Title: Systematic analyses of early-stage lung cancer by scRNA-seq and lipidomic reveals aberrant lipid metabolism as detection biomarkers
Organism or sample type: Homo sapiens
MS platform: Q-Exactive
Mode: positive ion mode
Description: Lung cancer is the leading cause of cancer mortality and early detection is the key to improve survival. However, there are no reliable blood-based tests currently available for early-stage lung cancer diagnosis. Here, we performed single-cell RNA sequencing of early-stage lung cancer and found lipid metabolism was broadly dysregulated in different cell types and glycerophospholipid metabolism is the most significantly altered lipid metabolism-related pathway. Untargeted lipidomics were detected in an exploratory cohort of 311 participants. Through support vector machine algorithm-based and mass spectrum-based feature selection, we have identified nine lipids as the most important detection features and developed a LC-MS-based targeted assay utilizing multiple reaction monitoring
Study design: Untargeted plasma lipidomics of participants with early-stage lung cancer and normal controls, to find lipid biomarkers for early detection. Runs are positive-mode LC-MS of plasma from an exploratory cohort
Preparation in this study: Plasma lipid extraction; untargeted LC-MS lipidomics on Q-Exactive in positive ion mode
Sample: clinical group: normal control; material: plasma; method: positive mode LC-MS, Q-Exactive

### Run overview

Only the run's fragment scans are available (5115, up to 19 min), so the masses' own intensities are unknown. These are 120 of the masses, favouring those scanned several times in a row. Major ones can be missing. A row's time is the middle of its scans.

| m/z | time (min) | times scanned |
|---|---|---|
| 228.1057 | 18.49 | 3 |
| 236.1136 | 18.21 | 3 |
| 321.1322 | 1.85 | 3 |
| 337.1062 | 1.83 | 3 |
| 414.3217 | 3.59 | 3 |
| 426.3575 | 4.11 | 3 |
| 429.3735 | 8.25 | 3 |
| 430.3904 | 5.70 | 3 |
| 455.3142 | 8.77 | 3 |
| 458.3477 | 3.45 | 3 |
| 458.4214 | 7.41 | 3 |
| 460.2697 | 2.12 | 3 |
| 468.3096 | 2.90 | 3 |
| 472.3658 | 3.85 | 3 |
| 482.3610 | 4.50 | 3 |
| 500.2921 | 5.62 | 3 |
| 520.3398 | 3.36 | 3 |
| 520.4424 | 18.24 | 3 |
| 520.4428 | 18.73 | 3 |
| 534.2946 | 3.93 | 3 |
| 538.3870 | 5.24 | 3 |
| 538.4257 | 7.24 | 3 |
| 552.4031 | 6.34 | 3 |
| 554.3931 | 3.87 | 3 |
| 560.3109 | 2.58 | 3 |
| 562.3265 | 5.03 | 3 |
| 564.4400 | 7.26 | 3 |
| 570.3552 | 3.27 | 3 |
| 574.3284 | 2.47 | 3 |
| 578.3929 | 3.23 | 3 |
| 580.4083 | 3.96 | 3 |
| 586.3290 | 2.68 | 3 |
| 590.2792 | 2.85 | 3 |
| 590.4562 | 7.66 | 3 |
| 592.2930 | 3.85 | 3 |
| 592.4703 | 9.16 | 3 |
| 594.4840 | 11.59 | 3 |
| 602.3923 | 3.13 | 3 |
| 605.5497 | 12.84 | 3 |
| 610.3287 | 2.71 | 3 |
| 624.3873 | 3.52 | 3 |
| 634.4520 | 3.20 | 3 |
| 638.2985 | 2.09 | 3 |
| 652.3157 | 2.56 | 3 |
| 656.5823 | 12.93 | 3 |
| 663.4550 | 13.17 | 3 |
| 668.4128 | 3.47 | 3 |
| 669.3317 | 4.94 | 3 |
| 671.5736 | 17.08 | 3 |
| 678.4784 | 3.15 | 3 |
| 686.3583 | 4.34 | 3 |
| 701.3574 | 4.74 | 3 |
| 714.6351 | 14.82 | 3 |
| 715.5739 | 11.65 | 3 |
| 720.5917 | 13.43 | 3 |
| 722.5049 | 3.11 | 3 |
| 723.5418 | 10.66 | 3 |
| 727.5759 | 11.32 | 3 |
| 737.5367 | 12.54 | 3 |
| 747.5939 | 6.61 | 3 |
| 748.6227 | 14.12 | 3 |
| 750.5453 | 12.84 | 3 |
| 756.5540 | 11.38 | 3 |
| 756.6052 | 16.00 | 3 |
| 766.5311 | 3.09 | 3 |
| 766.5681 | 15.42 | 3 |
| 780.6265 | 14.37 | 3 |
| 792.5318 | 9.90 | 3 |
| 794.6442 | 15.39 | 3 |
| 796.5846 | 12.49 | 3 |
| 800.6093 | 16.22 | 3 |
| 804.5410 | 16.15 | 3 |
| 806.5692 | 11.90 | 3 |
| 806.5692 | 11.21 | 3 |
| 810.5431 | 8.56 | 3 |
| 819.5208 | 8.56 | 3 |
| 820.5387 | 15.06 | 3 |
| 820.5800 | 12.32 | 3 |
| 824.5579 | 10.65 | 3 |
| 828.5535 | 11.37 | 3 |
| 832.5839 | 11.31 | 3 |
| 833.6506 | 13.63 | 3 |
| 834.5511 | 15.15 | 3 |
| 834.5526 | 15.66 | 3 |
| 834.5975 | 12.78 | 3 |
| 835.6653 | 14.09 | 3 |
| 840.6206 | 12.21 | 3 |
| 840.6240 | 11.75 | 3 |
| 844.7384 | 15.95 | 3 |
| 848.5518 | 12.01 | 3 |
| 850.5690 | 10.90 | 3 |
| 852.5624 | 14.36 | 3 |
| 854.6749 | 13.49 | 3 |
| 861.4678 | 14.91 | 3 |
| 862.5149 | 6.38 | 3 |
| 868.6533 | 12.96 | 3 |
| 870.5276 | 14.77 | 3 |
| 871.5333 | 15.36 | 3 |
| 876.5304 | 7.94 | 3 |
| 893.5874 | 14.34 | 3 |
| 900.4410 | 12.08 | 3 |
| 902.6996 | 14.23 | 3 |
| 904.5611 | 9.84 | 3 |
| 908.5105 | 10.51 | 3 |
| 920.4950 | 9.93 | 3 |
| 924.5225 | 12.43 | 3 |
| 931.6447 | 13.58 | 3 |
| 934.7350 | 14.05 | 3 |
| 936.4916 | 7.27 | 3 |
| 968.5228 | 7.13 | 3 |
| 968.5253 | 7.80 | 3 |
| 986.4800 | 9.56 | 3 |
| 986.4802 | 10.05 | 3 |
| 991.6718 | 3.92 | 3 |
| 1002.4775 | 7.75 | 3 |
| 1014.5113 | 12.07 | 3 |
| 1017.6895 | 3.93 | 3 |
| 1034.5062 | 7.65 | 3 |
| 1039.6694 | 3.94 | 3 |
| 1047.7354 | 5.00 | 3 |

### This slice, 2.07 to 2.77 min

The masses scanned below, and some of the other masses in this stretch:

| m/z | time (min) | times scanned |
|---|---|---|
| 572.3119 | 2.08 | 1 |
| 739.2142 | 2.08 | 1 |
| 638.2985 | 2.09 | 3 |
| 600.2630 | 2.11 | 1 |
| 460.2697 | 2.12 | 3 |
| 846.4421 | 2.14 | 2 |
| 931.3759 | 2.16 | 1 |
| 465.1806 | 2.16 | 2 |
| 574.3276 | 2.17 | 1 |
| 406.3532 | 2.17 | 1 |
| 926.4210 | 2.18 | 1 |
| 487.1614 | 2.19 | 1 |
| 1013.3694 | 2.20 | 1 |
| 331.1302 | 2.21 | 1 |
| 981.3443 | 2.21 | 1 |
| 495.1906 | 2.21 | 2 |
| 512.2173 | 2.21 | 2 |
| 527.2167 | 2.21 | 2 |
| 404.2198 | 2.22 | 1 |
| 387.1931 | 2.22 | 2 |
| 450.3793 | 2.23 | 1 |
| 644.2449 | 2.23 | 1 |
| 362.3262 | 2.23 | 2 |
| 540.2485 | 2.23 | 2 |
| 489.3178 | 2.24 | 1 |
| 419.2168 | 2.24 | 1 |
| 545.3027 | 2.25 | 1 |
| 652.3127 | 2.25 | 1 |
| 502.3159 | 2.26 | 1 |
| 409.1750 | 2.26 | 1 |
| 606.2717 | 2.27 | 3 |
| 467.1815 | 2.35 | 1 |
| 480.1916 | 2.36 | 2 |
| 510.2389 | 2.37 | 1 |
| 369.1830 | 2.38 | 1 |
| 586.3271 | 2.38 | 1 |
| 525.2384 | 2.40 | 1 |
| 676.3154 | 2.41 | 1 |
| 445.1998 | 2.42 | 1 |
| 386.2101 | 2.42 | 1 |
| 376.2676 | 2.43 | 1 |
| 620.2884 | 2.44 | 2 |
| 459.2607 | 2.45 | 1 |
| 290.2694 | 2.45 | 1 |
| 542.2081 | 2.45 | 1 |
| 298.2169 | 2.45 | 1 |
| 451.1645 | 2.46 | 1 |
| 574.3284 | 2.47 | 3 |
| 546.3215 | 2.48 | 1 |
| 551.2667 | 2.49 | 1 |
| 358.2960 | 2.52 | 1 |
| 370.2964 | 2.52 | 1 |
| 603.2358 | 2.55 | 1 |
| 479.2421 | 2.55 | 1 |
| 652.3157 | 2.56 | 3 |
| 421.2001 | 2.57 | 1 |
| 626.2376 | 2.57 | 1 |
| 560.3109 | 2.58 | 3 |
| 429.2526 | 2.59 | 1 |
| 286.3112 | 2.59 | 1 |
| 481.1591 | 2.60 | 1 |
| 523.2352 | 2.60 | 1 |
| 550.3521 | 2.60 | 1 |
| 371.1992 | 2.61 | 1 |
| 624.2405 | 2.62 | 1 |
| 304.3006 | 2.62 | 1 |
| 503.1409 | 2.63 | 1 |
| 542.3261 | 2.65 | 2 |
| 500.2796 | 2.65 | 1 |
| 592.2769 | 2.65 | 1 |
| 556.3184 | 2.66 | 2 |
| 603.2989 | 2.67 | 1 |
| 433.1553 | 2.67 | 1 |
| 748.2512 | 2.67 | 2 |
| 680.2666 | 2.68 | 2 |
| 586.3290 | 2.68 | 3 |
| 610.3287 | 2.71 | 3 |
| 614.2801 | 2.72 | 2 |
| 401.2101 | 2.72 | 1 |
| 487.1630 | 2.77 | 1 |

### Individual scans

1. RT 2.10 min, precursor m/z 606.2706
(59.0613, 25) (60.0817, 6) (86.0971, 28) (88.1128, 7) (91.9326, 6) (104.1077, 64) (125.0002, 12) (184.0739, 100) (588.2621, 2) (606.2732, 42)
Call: Low-mass fragments fit 104.1077 C5H14NO+, 88.1128 C5H14N+, 86.0971 C5H12N+, 60.0817 C3H10N+, 59.0613 C2H7N2+. Often a marker: 104.1077 (choline); isomers are possible. Formula: undetermined. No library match.

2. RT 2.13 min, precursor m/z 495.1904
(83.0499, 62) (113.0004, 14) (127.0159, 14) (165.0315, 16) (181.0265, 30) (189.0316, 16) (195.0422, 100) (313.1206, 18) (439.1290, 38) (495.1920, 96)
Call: Losses from the precursor: C4H8 to 439.1290. Formula candidates: C21H37O9P2+ 0.22. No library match.

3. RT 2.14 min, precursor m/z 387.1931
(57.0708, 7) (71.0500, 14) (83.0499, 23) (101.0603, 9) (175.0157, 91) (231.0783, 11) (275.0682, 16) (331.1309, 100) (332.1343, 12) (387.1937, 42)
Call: Losses from the precursor: C4H8 to 331.1309. Best ion formula, uncertain: C21H27N2O5+.

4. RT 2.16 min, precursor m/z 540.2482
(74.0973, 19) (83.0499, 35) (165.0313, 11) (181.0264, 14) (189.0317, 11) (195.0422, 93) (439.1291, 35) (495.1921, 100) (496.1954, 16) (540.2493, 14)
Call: Losses from the precursor: C2H7N to 495.1921. Low-mass fragments fit 74.0973 C4H12N+. Formula: undetermined. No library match.

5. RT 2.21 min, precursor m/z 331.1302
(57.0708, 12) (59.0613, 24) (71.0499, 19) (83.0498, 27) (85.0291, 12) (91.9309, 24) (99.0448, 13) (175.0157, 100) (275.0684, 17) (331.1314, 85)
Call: Losses from the precursor: C4H8 to 275.0684. Best ion formula, uncertain: C12H24N2NaO5S+. This spectrum alone may not be enough to confirm it.

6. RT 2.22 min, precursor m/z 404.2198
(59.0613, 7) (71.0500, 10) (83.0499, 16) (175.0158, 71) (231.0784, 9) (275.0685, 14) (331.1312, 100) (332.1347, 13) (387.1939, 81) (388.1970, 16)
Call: Reads as metal adduct ion.

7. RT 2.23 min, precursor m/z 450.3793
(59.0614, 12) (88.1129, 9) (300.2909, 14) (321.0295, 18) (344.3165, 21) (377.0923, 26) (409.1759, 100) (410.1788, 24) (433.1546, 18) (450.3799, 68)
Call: Best ion formula, uncertain: C24H52NO6+. Much of the strong signal is not assigned to this ion.

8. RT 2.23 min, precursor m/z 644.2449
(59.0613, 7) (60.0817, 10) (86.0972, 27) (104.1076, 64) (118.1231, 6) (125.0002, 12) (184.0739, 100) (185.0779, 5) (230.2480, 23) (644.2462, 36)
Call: Low-mass fragments fit 118.1231 C6H16NO+, 104.1076 C5H14NO+, 86.0972 C5H12N+, 60.0817 C3H10N+, 59.0613 C2H7N2+. Often a marker: 104.1076 (choline); isomers are possible. Formula: undetermined. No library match.

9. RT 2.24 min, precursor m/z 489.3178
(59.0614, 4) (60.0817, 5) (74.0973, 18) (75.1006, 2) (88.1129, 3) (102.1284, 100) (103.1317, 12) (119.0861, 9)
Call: Low-mass fragments fit 119.0861 C9H11+, 102.1284 C6H16N+, 74.0973 C4H12N+. Formula candidates: C24H45N2O8+ 0.22. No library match.

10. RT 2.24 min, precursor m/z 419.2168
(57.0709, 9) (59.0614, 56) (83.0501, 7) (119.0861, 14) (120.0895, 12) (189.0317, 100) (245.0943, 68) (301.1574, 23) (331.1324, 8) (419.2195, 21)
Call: Low-mass fragments fit 119.0861 C9H11+, 83.0501 C5H7O+, 59.0614 C2H7N2+, 57.0709 C4H9+. Formula candidates: C22H31N2O6+ 0.11. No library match.

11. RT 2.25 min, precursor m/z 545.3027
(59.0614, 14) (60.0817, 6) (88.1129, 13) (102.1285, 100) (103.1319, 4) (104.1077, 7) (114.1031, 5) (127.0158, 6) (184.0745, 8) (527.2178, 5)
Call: Low-mass fragments fit 104.1077 C5H14NO+, 102.1285 C6H16N+, 88.1129 C5H14N+, 60.0817 C3H10N+, 59.0614 C2H7N2+. Formula: undetermined. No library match.

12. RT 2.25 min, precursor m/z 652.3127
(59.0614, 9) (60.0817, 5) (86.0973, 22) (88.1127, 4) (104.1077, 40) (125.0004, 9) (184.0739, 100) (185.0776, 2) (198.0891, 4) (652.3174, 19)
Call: Low-mass fragments fit 104.1077 C5H14NO+, 86.0973 C5H12N+, 59.0614 C2H7N2+. Often a marker: 104.1077 (choline); isomers are possible. Formula: undetermined. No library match.

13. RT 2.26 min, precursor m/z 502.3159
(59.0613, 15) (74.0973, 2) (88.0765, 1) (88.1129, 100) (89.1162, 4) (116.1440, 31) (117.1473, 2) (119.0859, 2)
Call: Low-mass fragments fit 116.1440 C7H18N+, 88.1129 C5H14N+, 59.0613 C2H7N2+. Formula: undetermined. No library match.

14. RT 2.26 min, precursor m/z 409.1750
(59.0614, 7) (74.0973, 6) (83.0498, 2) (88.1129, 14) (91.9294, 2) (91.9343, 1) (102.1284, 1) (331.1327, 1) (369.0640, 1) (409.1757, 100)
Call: Low-mass fragments fit 102.1284 C6H16N+, 88.1129 C5H14N+, 74.0973 C4H12N+, 59.0614 C2H7N2+. Formula: undetermined. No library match.

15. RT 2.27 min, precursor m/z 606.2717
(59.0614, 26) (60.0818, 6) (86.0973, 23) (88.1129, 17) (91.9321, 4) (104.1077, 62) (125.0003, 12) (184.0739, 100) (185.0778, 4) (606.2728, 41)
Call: Low-mass fragments fit 104.1077 C5H14NO+, 88.1129 C5H14N+, 86.0973 C5H12N+, 60.0818 C3H10N+, 59.0614 C2H7N2+. Often a marker: 104.1077 (choline); isomers are possible. Formula: undetermined. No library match.

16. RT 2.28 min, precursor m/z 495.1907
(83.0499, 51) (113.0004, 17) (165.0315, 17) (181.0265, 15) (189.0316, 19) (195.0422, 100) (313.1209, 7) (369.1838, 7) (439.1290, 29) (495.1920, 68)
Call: Losses from the precursor: C4H8 to 439.1290. Formula candidates: C21H37O9P2+ 0.22. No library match.

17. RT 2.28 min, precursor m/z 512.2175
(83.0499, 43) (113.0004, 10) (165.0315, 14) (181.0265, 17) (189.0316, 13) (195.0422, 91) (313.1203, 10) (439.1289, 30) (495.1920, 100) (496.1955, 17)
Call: Losses from the precursor: NH3 to 495.1920. Formula candidates: C28H31N3NaO5+ 0.09. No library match.

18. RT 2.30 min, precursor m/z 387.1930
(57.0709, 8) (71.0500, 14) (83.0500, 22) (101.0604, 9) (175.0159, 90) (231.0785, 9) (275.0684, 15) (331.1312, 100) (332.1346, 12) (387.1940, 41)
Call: Losses from the precursor: C4H8 to 331.1312. Best ion formula, uncertain: C21H27N2O5+.

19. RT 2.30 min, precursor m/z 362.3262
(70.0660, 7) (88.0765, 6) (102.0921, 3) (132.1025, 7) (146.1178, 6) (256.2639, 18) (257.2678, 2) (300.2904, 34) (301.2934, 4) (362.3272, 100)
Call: Tentatively CCCCCCCCCCCCN(CCOCCO)CCOCCO or a related isomer (C20H43NO4, [M+H]+). Class: Organonitrogen compounds.

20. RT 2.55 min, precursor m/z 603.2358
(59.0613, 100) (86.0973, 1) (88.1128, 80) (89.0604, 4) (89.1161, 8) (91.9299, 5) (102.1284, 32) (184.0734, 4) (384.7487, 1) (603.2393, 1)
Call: Low-mass fragments fit 102.1284 C6H16N+, 88.1128 C5H14N+, 59.0613 C2H7N2+. Formula: undetermined. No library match.

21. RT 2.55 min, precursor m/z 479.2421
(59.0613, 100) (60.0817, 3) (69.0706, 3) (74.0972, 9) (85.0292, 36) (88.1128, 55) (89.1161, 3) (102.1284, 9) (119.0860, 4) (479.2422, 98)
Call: Low-mass fragments fit 102.1284 C6H16N+, 88.1128 C5H14N+, 85.0292 C4H5O2+, 74.0972 C4H12N+, 59.0613 C2H7N2+. Often a marker: 85.0292 (the acylcarnitine marker); isomers are possible. Formula: undetermined. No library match.

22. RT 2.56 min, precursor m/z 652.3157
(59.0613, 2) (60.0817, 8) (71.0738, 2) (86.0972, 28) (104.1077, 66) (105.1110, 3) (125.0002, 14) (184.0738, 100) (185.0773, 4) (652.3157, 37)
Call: Low-mass fragments fit 104.1077 C5H14NO+, 86.0972 C5H12N+, 60.0817 C3H10N+. Often a marker: 104.1077 (choline); isomers are possible. Formula: undetermined. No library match.

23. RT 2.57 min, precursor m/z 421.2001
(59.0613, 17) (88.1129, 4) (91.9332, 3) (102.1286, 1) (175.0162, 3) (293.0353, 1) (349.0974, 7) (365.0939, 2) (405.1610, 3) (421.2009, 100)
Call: Low-mass fragments fit 102.1286 C6H16N+, 88.1129 C5H14N+, 59.0613 C2H7N2+. Formula: undetermined. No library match.

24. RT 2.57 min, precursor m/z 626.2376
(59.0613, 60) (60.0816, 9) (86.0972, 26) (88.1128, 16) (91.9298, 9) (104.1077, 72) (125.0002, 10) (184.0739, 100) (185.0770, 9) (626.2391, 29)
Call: Low-mass fragments fit 104.1077 C5H14NO+, 88.1128 C5H14N+, 86.0972 C5H12N+, 60.0816 C3H10N+, 59.0613 C2H7N2+. Often a marker: 104.1077 (choline); isomers are possible. Formula: undetermined. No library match.

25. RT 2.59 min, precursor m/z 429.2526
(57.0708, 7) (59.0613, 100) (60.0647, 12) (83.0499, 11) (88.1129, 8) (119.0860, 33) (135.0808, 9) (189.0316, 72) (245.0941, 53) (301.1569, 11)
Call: Low-mass fragments fit 119.0860 C9H11+, 88.1129 C5H14N+, 59.0613 C2H7N2+, 57.0708 C4H9+. Formula: undetermined. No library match.

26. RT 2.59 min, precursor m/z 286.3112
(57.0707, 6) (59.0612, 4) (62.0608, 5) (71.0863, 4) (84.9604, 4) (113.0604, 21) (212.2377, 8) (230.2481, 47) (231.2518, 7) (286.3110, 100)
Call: Best ion formula, uncertain: C18H40NO+.

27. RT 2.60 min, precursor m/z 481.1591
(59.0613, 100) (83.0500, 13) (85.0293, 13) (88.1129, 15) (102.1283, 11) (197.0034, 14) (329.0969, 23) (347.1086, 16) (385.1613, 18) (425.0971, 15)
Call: Losses from the precursor: C4H8 to 425.0971. Low-mass fragments fit 102.1283 C6H16N+, 88.1129 C5H14N+, 85.0293 C4H5O2+, 59.0613 C2H7N2+. Formula candidates: C17H29N4O10S+ 0.11. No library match.

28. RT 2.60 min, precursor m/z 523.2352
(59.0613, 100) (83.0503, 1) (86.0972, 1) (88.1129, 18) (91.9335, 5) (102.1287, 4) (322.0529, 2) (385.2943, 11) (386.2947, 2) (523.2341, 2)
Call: Low-mass fragments fit 88.1129 C5H14N+, 59.0613 C2H7N2+. Formula: undetermined. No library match.

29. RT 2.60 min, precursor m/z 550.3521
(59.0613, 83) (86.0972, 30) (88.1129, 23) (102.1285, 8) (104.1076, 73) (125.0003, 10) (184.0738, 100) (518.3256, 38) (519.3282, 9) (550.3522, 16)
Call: Best ion formula, uncertain: C27H53NO8P+.

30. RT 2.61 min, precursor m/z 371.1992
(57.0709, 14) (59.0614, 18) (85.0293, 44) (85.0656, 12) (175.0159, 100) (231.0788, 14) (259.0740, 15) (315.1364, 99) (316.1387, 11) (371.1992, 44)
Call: Losses from the precursor: C4H8 to 315.1364. Likely formula C21H26N2O4 ([M+H]+, ion C21H27N2O4+).

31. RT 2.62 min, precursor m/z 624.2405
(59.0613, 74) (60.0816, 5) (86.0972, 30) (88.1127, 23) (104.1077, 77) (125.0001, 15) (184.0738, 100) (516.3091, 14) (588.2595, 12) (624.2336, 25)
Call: Low-mass fragments fit 104.1077 C5H14NO+, 88.1127 C5H14N+, 86.0972 C5H12N+, 60.0816 C3H10N+, 59.0613 C2H7N2+. Often a marker: 104.1077 (choline); isomers are possible. Formula: undetermined. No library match.

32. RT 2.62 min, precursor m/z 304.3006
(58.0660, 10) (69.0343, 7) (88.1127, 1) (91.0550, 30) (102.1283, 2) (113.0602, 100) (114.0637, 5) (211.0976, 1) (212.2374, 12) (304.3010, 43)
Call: Composition C21H38N+; not identified further. Much of the strong signal is not assigned to this ion.

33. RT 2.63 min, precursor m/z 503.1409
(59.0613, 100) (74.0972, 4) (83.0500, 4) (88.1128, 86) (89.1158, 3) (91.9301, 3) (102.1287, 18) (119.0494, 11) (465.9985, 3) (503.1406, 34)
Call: Low-mass fragments fit 102.1287 C6H16N+, 88.1128 C5H14N+, 59.0613 C2H7N2+. Formula: undetermined. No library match.

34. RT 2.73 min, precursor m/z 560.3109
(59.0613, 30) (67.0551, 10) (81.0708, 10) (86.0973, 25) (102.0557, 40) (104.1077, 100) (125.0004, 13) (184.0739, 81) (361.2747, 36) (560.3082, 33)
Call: Low-mass fragments fit 104.1077 C5H14NO+, 102.0557 C4H8NO2+, 86.0973 C5H12N+, 67.0551 C5H7+, 59.0613 C2H7N2+. Often a marker: 104.1077 (choline); isomers are possible. Formula: undetermined. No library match.

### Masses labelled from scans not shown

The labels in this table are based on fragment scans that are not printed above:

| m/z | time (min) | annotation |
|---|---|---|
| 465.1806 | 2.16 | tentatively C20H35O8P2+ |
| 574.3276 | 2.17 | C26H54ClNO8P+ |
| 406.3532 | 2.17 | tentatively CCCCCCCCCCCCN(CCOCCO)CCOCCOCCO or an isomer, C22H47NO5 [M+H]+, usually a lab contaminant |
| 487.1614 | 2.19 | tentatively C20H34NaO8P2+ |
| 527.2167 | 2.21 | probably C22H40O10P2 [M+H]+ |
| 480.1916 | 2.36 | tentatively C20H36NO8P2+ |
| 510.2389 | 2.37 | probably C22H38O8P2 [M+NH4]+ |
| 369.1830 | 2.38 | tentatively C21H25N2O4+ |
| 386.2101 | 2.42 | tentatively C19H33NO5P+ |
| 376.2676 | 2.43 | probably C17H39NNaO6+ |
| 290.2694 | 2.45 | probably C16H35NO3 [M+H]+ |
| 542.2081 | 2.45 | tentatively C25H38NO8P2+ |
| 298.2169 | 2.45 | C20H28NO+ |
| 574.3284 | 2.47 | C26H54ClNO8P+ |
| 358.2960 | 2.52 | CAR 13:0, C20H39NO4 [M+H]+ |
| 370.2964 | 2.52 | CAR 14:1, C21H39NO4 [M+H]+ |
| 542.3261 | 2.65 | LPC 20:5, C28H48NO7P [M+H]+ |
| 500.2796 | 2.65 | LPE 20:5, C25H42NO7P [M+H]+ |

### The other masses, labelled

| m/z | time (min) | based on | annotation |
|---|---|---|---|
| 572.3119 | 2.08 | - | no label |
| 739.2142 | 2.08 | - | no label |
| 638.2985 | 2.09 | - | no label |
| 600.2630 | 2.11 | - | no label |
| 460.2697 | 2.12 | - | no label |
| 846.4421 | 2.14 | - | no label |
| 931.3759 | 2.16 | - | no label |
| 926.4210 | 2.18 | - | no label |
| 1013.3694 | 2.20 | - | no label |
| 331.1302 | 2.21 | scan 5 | tentatively C12H24N2NaO5S+ |
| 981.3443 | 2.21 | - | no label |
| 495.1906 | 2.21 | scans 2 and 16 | no label |
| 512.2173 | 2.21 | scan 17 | no label |
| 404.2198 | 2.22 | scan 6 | probably a metal adduct ion |
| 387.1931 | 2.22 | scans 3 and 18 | tentatively C21H27N2O5+ |
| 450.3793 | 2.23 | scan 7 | tentatively C24H52NO6+ (the spectrum may be mixed) |
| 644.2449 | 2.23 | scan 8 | no label |
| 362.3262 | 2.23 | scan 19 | tentatively CCCCCCCCCCCCN(CCOCCO)CCOCCO or an isomer, C20H43NO4 [M+H]+, usually a lab contaminant |
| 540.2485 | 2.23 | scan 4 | no label |
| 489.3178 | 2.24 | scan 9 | no label |
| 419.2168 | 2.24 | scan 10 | no label |
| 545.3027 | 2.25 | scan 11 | no label |
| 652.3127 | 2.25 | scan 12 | no label |
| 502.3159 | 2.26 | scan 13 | no label |
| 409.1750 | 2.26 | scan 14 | no label |
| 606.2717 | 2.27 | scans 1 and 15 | no label |
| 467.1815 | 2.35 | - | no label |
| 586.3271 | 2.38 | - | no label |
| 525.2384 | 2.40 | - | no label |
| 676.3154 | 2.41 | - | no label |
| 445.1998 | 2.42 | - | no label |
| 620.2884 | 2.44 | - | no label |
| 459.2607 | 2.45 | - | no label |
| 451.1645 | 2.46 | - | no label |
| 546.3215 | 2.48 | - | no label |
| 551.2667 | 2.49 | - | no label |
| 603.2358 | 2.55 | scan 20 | no label |
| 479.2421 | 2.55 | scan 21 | no label |
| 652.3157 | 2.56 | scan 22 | no label |
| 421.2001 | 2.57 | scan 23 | no label |
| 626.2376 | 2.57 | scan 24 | no label |
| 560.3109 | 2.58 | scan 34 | no label |
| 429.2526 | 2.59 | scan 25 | no label |
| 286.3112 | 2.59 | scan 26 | tentatively C18H40NO+ |
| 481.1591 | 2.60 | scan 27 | no label |
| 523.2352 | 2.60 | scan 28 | no label |
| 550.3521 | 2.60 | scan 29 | tentatively C27H53NO8P+ |
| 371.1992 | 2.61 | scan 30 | probably C21H26N2O4 [M+H]+ |
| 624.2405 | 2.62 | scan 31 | no label |
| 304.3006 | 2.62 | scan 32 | probably C21H38N+ (the spectrum may be mixed) |
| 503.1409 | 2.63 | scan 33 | no label |
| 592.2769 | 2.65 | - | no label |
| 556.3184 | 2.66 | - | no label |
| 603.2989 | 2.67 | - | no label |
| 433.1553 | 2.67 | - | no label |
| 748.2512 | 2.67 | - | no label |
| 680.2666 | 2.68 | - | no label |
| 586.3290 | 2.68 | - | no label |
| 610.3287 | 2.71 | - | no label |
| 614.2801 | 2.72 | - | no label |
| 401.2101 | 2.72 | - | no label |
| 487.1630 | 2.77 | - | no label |